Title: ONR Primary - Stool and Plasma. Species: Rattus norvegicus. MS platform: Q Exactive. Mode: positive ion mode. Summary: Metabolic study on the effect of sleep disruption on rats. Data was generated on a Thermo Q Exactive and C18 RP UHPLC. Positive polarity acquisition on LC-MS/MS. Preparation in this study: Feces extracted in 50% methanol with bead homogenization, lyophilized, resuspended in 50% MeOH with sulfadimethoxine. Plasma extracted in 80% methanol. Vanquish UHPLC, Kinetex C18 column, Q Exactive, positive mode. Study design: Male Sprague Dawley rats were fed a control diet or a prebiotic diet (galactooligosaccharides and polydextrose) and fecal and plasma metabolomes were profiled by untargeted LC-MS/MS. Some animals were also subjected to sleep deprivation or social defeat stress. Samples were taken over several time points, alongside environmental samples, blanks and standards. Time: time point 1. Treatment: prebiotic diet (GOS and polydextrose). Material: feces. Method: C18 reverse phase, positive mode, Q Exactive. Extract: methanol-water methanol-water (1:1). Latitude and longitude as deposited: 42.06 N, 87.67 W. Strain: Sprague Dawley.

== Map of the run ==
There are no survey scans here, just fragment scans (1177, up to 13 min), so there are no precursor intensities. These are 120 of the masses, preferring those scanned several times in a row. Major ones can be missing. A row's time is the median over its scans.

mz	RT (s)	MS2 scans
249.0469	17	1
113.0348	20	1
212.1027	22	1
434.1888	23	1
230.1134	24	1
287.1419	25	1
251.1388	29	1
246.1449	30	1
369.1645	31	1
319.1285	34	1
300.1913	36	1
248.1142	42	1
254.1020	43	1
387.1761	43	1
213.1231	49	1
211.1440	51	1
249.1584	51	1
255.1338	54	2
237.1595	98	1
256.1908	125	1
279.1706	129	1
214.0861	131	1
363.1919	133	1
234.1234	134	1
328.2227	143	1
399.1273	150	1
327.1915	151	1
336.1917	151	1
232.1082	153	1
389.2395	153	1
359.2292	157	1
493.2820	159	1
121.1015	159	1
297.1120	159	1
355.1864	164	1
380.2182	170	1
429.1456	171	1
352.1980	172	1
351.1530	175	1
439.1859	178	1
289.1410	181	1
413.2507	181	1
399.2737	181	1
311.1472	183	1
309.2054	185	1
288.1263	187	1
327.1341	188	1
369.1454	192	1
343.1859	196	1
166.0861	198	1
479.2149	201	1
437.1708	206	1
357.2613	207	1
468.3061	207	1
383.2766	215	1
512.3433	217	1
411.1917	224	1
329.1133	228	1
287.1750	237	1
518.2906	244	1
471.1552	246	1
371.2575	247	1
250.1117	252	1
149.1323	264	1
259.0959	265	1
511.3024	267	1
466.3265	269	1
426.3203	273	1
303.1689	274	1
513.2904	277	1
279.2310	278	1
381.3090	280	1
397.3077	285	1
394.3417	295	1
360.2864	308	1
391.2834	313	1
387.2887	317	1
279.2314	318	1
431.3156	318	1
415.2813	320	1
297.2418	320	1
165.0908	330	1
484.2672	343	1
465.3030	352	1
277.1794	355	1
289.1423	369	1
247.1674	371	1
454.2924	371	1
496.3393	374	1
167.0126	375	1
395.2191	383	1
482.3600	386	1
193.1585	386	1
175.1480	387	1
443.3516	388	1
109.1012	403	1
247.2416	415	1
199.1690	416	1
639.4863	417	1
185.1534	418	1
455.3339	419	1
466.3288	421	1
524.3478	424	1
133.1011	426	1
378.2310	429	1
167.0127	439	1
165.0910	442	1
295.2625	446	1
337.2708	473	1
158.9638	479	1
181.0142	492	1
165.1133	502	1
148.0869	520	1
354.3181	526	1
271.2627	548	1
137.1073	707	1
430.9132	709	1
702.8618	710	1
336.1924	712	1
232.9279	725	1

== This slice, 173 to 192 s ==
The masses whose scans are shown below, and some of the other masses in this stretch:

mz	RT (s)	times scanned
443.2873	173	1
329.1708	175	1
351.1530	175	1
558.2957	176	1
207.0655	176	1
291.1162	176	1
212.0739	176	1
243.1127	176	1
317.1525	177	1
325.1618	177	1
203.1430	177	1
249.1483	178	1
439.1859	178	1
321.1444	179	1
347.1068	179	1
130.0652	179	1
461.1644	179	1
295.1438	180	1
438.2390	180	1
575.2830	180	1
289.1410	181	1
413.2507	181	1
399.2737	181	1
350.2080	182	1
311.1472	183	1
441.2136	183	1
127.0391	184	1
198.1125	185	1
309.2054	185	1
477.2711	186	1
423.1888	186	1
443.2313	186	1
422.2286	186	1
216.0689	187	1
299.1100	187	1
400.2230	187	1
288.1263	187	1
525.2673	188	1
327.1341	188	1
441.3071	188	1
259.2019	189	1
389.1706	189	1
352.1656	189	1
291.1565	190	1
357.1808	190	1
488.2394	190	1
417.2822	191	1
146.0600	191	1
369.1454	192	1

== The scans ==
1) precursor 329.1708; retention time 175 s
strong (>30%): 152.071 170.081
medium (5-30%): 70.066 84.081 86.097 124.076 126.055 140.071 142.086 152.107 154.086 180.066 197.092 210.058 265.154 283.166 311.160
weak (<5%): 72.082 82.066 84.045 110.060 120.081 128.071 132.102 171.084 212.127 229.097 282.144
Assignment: Ion C15H25N2O6+, likely [M+H]+ of C15H24N2O6; structure open. Estimated probability 0.88. Likely class: Carboxylic acids and derivatives.
Peak assignments:
- 311.160 = C15H23N2O5+
- 283.166 = C14H23N2O4+
- 197.092 = C9H13N2O3+
- 180.066 = C9H10NO3+
- 170.081 = C8H12NO3+
- 154.086 = C8H12NO2+
- 152.107 = C9H14NO+
- 152.071 = C8H10NO2+
- 142.086 = C7H12NO2+
- 140.071 = C7H10NO2+
- 132.102 = C6H14NO2+
- 128.071 = C6H10NO2+
- 126.055 = C6H8NO2+
- 124.076 = C7H10NO+
- 86.097 = C5H12N+
- 84.081 = C5H10N+
- 72.082 = C4H10N+
- 70.066 = C4H8N+

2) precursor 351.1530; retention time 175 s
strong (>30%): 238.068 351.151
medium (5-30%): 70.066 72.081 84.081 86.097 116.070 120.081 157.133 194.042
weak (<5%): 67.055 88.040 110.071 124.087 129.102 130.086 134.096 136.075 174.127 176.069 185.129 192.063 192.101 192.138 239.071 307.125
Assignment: Comes out with scan 1, and the two masses fit one molecule, C15H24N2O6, as [M+H]+ there and [M+Na]+ here. The ion is then C15H24N2NaO6+.
Peak assignments:
- 351.151 = C15H24N2NaO6+ precursor
- 238.068 = C9H13NNaO5+
- 194.042 = C7H9NNaO4+
- 192.138 = C12H18NO+
- 157.133 = C8H17N2O+
- 120.081 = C8H10N+
- 116.070 = C5H10NO2+
- 86.097 = C5H12N+
- 84.081 = C5H10N+
- 72.081 = C4H10N+
- 70.066 = C4H8N+

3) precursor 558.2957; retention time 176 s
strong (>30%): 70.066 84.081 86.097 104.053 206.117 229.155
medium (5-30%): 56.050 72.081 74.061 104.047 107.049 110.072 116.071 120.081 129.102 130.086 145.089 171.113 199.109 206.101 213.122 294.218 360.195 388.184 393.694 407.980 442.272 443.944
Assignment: Candidate ion formulas, none certain: C33H40N3O5+, score 0.22. By mass alone: 171.113 C8H15N2O2+, 120.081 C8H10N+, 116.071 C5H10NO2+, 107.049 C7H7O+, 86.097 C5H12N+, 84.081 C5H10N+, 74.061 C3H8NO+, 72.081 C4H10N+, 70.066 C4H8N+, 56.050 C3H6N+. Commonly read as 86.097 (leucine or isoleucine immonium), 84.081 (lysine or pipecolate immonium), 70.066 (proline immonium), though other structures fit.

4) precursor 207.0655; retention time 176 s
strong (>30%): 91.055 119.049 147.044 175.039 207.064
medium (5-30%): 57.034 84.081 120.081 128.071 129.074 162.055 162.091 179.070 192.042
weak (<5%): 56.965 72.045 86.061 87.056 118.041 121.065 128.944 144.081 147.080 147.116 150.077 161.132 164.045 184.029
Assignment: Ion formula C11H11O4+; adduct and structure open. Estimated probability 1.00. Likely class: Cinnamic acids and derivatives.
Peak assignments:
- 207.064 = C11H11O4+ precursor
- 192.042 = C10H8O4+•
- 179.070 = C10H11O3+
- 175.039 = C10H7O3+
- 147.044 = C9H7O2+
- 119.049 = C8H7O+
- 91.055 = C7H7+
- 57.034 = C3H5O+

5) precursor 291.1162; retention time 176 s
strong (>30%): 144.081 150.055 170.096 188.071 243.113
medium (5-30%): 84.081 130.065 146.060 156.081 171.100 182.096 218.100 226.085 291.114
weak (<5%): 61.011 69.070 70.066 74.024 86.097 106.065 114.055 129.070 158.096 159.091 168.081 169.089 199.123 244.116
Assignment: Ion C15H19N2O2S+, likely [M+H]+ of C15H18N2O2S; structure open. Estimated probability 0.92.
Ranked candidates for C15H18N2O2S [M+H]+:
- CSCCC1NC(C(=O)O)Cc2c1[nH]c1ccccc21 (in silico) (19%)
- not listed (81%)
Peak assignments:
- 291.114 = C15H19N2O2S+ precursor
- 243.113 = C14H15N2O2+
- 218.100 = C13H16NS+
- 188.071 = C11H10NO2+
- 182.096 = C13H12N+
- 170.096 = C12H12N+
- 168.081 = C12H10N+
- 158.096 = C11H12N+
- 156.081 = C11H10N+
- 150.055 = C8H8NO2+
- 146.060 = C9H8NO+
- 144.081 = C10H10N+
- 130.065 = C9H8N+
- 106.065 = C7H8N+
- 86.097 = C5H12N+
- 84.081 = C5H10N+
- 69.070 = C5H9+
- 61.011 = C2H5S+

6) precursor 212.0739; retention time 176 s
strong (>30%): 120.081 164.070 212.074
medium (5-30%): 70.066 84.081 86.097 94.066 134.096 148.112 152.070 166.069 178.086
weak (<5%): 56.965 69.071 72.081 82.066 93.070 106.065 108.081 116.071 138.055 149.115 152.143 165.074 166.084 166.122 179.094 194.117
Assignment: Tentative composition C10H14NO2S+. Estimated probability 0.61.
Peak assignments:
- 212.074 = C10H14NO2S+ precursor
- 178.086 = C10H12NO2+
- 166.069 = C9H12NS+
- 164.070 = C9H10NO2+
- 152.070 = C8H10NO2+
- 148.112 = C10H14N+
- 138.055 = C7H8NO2+
- 134.096 = C9H12N+
- 120.081 = C8H10N+
- 116.071 = C5H10NO2+
- 108.081 = C7H10N+
- 94.066 = C6H8N+
- 84.081 = C5H10N+
- 82.066 = C5H8N+
- 72.081 = C4H10N+
- 70.066 = C4H8N+
- 69.071 = C5H9+

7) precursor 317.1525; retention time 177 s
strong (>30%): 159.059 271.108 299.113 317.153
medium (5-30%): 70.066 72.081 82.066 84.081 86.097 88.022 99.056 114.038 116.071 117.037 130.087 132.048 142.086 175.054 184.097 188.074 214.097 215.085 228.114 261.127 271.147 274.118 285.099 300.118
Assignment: Precursor loses CH2O2 to 271.147. By mass alone: 142.086 C7H12NO2+, 130.087 C6H12NO2+, 116.071 C5H10NO2+, 99.056 C4H7N2O+, 86.097 C5H12N+, 84.081 C5H10N+, 82.066 C5H8N+, 72.081 C4H10N+, 70.066 C4H8N+. Commonly read as 86.097 (leucine or isoleucine immonium), 84.081 (lysine or pipecolate immonium), 70.066 (proline immonium), though other structures fit.

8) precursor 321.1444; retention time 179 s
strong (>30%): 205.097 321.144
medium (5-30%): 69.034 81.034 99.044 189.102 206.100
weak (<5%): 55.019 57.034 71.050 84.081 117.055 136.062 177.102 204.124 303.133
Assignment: Precursor ion composition C16H21N2O5+; no structure assigned.
Peak assignments:
- 321.144 = C16H21N2O5+ precursor
- 205.097 = C11H13N2O2+
- 189.102 = C11H13N2O+
- 99.044 = C5H7O2+
- 81.034 = C5H5O+
- 69.034 = C4H5O+

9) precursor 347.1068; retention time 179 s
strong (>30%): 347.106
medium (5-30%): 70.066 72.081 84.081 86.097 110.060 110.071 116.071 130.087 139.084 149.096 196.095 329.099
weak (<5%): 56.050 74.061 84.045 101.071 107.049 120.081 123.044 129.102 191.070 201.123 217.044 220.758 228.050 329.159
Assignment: Candidate ion formulas, none certain: C11H20N2NaO9+, score 0.23; C12H24N2NaO4S2+, score 0.11. By mass alone: 130.087 C6H12NO2+, 120.081 C8H10N+, 116.071 C5H10NO2+, 110.071 C5H8N3+, 110.060 C6H8NO+, 101.071 C4H9N2O+, 86.097 C5H12N+, 84.081 C5H10N+, 84.045 C4H6NO+, 74.061 C3H8NO+, 72.081 C4H10N+, 70.066 C4H8N+. Commonly read as 120.081 (phenylalanine immonium), 110.071 (histidine immonium), 86.097 (leucine or isoleucine immonium), though other structures fit.

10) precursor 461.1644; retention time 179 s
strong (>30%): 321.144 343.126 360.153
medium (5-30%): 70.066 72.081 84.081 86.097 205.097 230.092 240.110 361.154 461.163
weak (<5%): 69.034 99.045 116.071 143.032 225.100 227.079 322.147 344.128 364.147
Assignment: By mass alone: 86.097 C5H12N+, 84.081 C5H10N+, 72.081 C4H10N+, 70.066 C4H8N+.

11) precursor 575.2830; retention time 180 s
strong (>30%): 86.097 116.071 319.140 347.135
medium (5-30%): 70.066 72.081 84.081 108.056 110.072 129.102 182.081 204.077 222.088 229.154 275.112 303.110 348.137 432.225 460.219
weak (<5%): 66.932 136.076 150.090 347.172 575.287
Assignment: By mass alone: 129.102 C6H13N2O+, 116.071 C5H10NO2+, 86.097 C5H12N+, 84.081 C5H10N+, 72.081 C4H10N+, 70.066 C4H8N+. Commonly read as 86.097 (leucine or isoleucine immonium), 84.081 (lysine or pipecolate immonium), 70.066 (proline immonium), though other structures fit.

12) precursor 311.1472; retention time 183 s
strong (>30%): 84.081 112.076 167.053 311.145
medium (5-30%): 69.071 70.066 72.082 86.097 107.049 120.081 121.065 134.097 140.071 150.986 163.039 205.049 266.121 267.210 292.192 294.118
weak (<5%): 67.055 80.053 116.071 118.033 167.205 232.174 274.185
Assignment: By mass alone: 134.097 C9H12N+, 121.065 C8H9O+, 120.081 C8H10N+, 116.071 C5H10NO2+, 112.076 C6H10NO+, 107.049 C7H7O+, 86.097 C5H12N+, 84.081 C5H10N+, 72.082 C4H10N+, 70.066 C4H8N+, 69.071 C5H9+, 67.055 C5H7+. Commonly read as 86.097 (leucine or isoleucine immonium), 84.081 (lysine or pipecolate immonium), 70.066 (proline immonium), though other structures fit.

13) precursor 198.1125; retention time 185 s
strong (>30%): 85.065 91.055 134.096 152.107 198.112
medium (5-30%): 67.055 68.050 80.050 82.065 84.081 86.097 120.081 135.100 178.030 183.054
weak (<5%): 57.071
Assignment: Ion C10H16NO3+, likely [M+H]+ of C10H15NO3; structure open. Estimated probability 0.96.
Ranked candidates for C10H15NO3 [M+H]+:
- O=C(O)C(O)CCCCn1cccc1 (in silico) (14%)
- not listed (86%)
Peak assignments:
- 198.112 = C10H16NO3+ precursor
- 152.107 = C9H14NO+
- 134.096 = C9H12N+
- 120.081 = C8H10N+
- 91.055 = C7H7+
- 86.097 = C5H12N+
- 85.065 = C5H9O+
- 84.081 = C5H10N+
- 82.065 = C5H8N+
- 80.050 = C5H6N+
- 68.050 = C4H6N+
- 67.055 = C5H7+
- 57.071 = C4H9+

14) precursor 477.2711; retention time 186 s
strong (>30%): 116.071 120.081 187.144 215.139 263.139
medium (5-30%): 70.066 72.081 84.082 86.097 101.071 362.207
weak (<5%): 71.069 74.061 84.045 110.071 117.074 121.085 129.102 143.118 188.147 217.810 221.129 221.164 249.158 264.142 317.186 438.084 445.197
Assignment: Ion C24H37N4O6+, likely [M+H]+ of C24H36N4O6; structure open. Estimated probability 0.99. Likely class: Polypeptides.
Ranked candidates for C24H36N4O6 [M+H]+:
- CCC(C)C(NC(=O)C(N)C(C)O)C(=O)NC(Cc1ccccc1)C(=O)N1CCCC1C(=O)O (in silico) (19%)
- CC(C)CC(NC(=O)C(N)C(C)O)C(=O)NC(Cc1ccccc1)C(=O)N1CCCC1C(=O)O (in silico) (3%)
- not listed (78%)
Peak assignments:
- 362.207 = C19H28N3O4+
- 263.139 = C14H19N2O3+
- 215.139 = C10H19N2O3+
- 187.144 = C9H19N2O2+
- 143.118 = C7H15N2O+
- 120.081 = C8H10N+
- 116.071 = C5H10NO2+
- 101.071 = C4H9N2O+
- 86.097 = C5H12N+
- 84.082 = C5H10N+
- 72.081 = C4H10N+
- 70.066 = C4H8N+

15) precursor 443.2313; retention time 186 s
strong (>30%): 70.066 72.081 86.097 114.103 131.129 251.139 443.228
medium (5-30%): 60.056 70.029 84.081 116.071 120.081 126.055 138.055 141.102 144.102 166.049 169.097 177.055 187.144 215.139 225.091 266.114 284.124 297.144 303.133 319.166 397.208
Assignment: Candidate ion formulas, none certain: C20H35N4O5S+, score 0.13. By mass alone: 169.097 C8H13N2O2+, 144.102 C7H14NO2+, 138.055 C7H8NO2+, 131.129 C5H15N4+, 120.081 C8H10N+, 116.071 C5H10NO2+, 114.103 C5H12N3+, 86.097 C5H12N+, 84.081 C5H10N+, 72.081 C4H10N+, 70.066 C4H8N+, 70.029 C3H4NO+. Commonly read as 120.081 (phenylalanine immonium), 86.097 (leucine or isoleucine immonium), 84.081 (lysine or pipecolate immonium), though other structures fit.

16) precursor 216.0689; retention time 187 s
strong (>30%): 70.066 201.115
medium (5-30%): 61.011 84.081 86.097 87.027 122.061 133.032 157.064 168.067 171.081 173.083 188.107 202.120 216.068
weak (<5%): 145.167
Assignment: By mass alone: 122.061 C7H8NO+, 86.097 C5H12N+, 84.081 C5H10N+, 70.066 C4H8N+. Commonly read as 70.066 (proline immonium), though other structures fit.

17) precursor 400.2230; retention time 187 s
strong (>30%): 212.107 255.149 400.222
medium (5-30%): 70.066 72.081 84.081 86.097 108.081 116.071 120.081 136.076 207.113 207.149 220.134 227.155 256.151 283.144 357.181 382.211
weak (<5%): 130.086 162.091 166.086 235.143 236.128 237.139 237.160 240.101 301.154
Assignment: C22H30N3O4+ fits the precursor's mass; [M+H]+ of C22H29N3O4. Structure not assigned.
Peak assignments:
- 400.222 = C22H30N3O4+ precursor
- 382.211 = C22H28N3O3+
- 357.181 = C20H25N2O4+
- 283.144 = C17H19N2O2+
- 255.149 = C16H19N2O+
- 240.101 = C15H14NO2+
- 237.160 = C13H21N2O2+
- 235.143 = C13H19N2O2+
- 227.155 = C15H19N2+
- 220.134 = C13H18NO2+
- 212.107 = C14H14NO+
- 207.149 = C12H19N2O+
- 207.113 = C11H15N2O2+
- 136.076 = C8H10NO+
- 130.086 = C6H12NO2+
- 120.081 = C8H10N+
- 116.071 = C5H10NO2+
- 108.081 = C7H10N+
- 86.097 = C5H12N+
- 84.081 = C5H10N+
- 72.081 = C4H10N+
- 70.066 = C4H8N+

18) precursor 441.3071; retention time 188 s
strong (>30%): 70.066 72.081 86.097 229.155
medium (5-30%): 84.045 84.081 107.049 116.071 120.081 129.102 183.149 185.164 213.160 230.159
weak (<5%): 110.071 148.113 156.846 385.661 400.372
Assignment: Ion C22H41N4O5+, likely [M+H]+ of C22H40N4O5; structure open. Estimated probability 0.98. Likely class: Polypeptides.
Peak assignments:
- 229.155 = C11H21N2O3+
- 213.160 = C11H21N2O2+
- 185.164 = C10H21N2O+
- 183.149 = C10H19N2O+
- 148.113 = C10H14N+
- 129.102 = C6H13N2O+
- 120.081 = C8H10N+
- 116.071 = C5H10NO2+
- 110.071 = C5H8N3+
- 107.049 = C7H7O+
- 86.097 = C5H12N+
- 84.081 = C5H10N+
- 84.045 = C4H6NO+
- 72.081 = C4H10N+
- 70.066 = C4H8N+

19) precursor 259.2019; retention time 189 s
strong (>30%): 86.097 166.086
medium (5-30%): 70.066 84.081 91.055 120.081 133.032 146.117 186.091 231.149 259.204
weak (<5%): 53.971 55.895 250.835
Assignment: Ion C13H27N2O3+, likely [M+H]+ of C13H26N2O3; structure open. Estimated probability 0.94. Likely class: Carboxylic acids and derivatives.
Ranked candidates for C13H26N2O3 [M+H]+:
- Leu-leu-ome, COC(=O)C(CC(C)C)NC(=O)C(N)CC(C)C (10%)
- not listed (90%)
Peak assignments:
- 259.204 = C13H27N2O3+ precursor
- 146.117 = C7H16NO2+
- 120.081 = C8H10N+
- 91.055 = C7H7+
- 86.097 = C5H12N+
- 84.081 = C5H10N+
- 70.066 = C4H8N+

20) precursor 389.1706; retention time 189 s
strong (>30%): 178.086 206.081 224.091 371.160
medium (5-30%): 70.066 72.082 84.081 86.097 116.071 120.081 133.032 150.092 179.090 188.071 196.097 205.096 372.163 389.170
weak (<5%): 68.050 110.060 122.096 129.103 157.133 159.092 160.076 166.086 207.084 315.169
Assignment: Ion formula C20H25N2O6+; adduct and structure open. Estimated probability 0.91. Likely class: Carboxylic acids and derivatives.
Peak assignments:
- 389.170 = C20H25N2O6+ precursor
- 371.160 = C20H23N2O5+
- 224.091 = C11H14NO4+
- 206.081 = C11H12NO3+
- 196.097 = C10H14NO3+
- 188.071 = C11H10NO2+
- 178.086 = C10H12NO2+
- 166.086 = C9H12NO2+
- 160.076 = C10H10NO+
- 159.092 = C10H11N2+
- 157.133 = C8H17N2O+
- 150.092 = C9H12NO+
- 122.096 = C8H12N+
- 120.081 = C8H10N+
- 116.071 = C5H10NO2+
- 86.097 = C5H12N+
- 84.081 = C5H10N+
- 72.082 = C4H10N+
- 70.066 = C4H8N+
- 68.050 = C4H6N+

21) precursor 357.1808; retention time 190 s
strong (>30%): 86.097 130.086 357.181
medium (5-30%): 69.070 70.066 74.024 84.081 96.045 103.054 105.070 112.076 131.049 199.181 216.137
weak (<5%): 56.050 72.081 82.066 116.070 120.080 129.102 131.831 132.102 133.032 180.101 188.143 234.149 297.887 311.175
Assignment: Best formula C20H24N2O4 as [M+H]+; not identified further.
Peak assignments:
- 357.181 = C20H25N2O4+ precursor
- 311.175 = C19H23N2O2+
- 234.149 = C14H20NO2+
- 180.101 = C10H14NO2+
- 132.102 = C6H14NO2+
- 131.049 = C9H7O+
- 130.086 = C6H12NO2+
- 129.102 = C6H13N2O+
- 120.080 = C8H10N+
- 116.070 = C5H10NO2+
- 112.076 = C6H10NO+
- 105.070 = C8H9+
- 103.054 = C8H7+
- 96.045 = C5H6NO+
- 86.097 = C5H12N+
- 84.081 = C5H10N+
- 82.066 = C5H8N+
- 74.024 = C2H4NO2+
- 72.081 = C4H10N+
- 70.066 = C4H8N+
- 69.070 = C5H9+
- 56.050 = C3H6N+

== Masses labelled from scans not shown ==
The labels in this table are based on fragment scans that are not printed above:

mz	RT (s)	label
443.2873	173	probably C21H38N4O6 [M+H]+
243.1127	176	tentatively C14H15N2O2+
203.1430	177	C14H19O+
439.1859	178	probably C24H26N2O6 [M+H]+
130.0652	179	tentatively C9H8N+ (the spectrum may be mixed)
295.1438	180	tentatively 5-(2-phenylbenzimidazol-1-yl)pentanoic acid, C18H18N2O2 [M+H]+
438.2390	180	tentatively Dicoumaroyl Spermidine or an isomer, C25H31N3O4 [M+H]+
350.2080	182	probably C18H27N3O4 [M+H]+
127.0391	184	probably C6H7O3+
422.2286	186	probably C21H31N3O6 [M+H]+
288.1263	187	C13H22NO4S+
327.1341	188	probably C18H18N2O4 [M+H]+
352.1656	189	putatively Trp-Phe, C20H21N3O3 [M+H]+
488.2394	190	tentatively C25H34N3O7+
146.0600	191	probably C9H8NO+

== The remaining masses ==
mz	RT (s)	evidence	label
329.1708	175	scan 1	probably C15H24N2O6 [M+H]+
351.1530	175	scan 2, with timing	probably [M+Na]+ of the molecule that gives 329.1708 (C15H24N2O6)
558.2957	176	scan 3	no label
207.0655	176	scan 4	C11H11O4+
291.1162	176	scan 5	probably C15H18N2O2S [M+H]+
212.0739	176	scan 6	tentatively C10H14NO2S+
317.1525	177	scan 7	no label
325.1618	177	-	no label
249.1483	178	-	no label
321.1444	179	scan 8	C16H21N2O5+
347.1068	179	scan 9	no label
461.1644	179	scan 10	no label
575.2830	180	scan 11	no label
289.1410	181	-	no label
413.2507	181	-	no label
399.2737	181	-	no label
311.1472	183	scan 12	no label
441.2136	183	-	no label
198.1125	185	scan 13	probably C10H15NO3 [M+H]+
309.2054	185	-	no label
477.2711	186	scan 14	probably C24H36N4O6 [M+H]+
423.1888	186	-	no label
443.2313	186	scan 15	no label
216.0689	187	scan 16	no label
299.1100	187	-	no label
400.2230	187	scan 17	probably C22H29N3O4 [M+H]+
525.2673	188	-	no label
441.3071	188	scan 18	probably C22H40N4O5 [M+H]+
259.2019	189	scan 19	probably C13H26N2O3 [M+H]+
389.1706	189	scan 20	C20H25N2O6+
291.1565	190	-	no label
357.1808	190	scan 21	probably C20H24N2O4 [M+H]+
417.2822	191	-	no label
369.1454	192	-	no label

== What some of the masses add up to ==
- At 175 s, 2 masses probably come from one molecule, C15H24N2O6: 329.1708 [M+H]+ and 351.1530 [M+Na]+.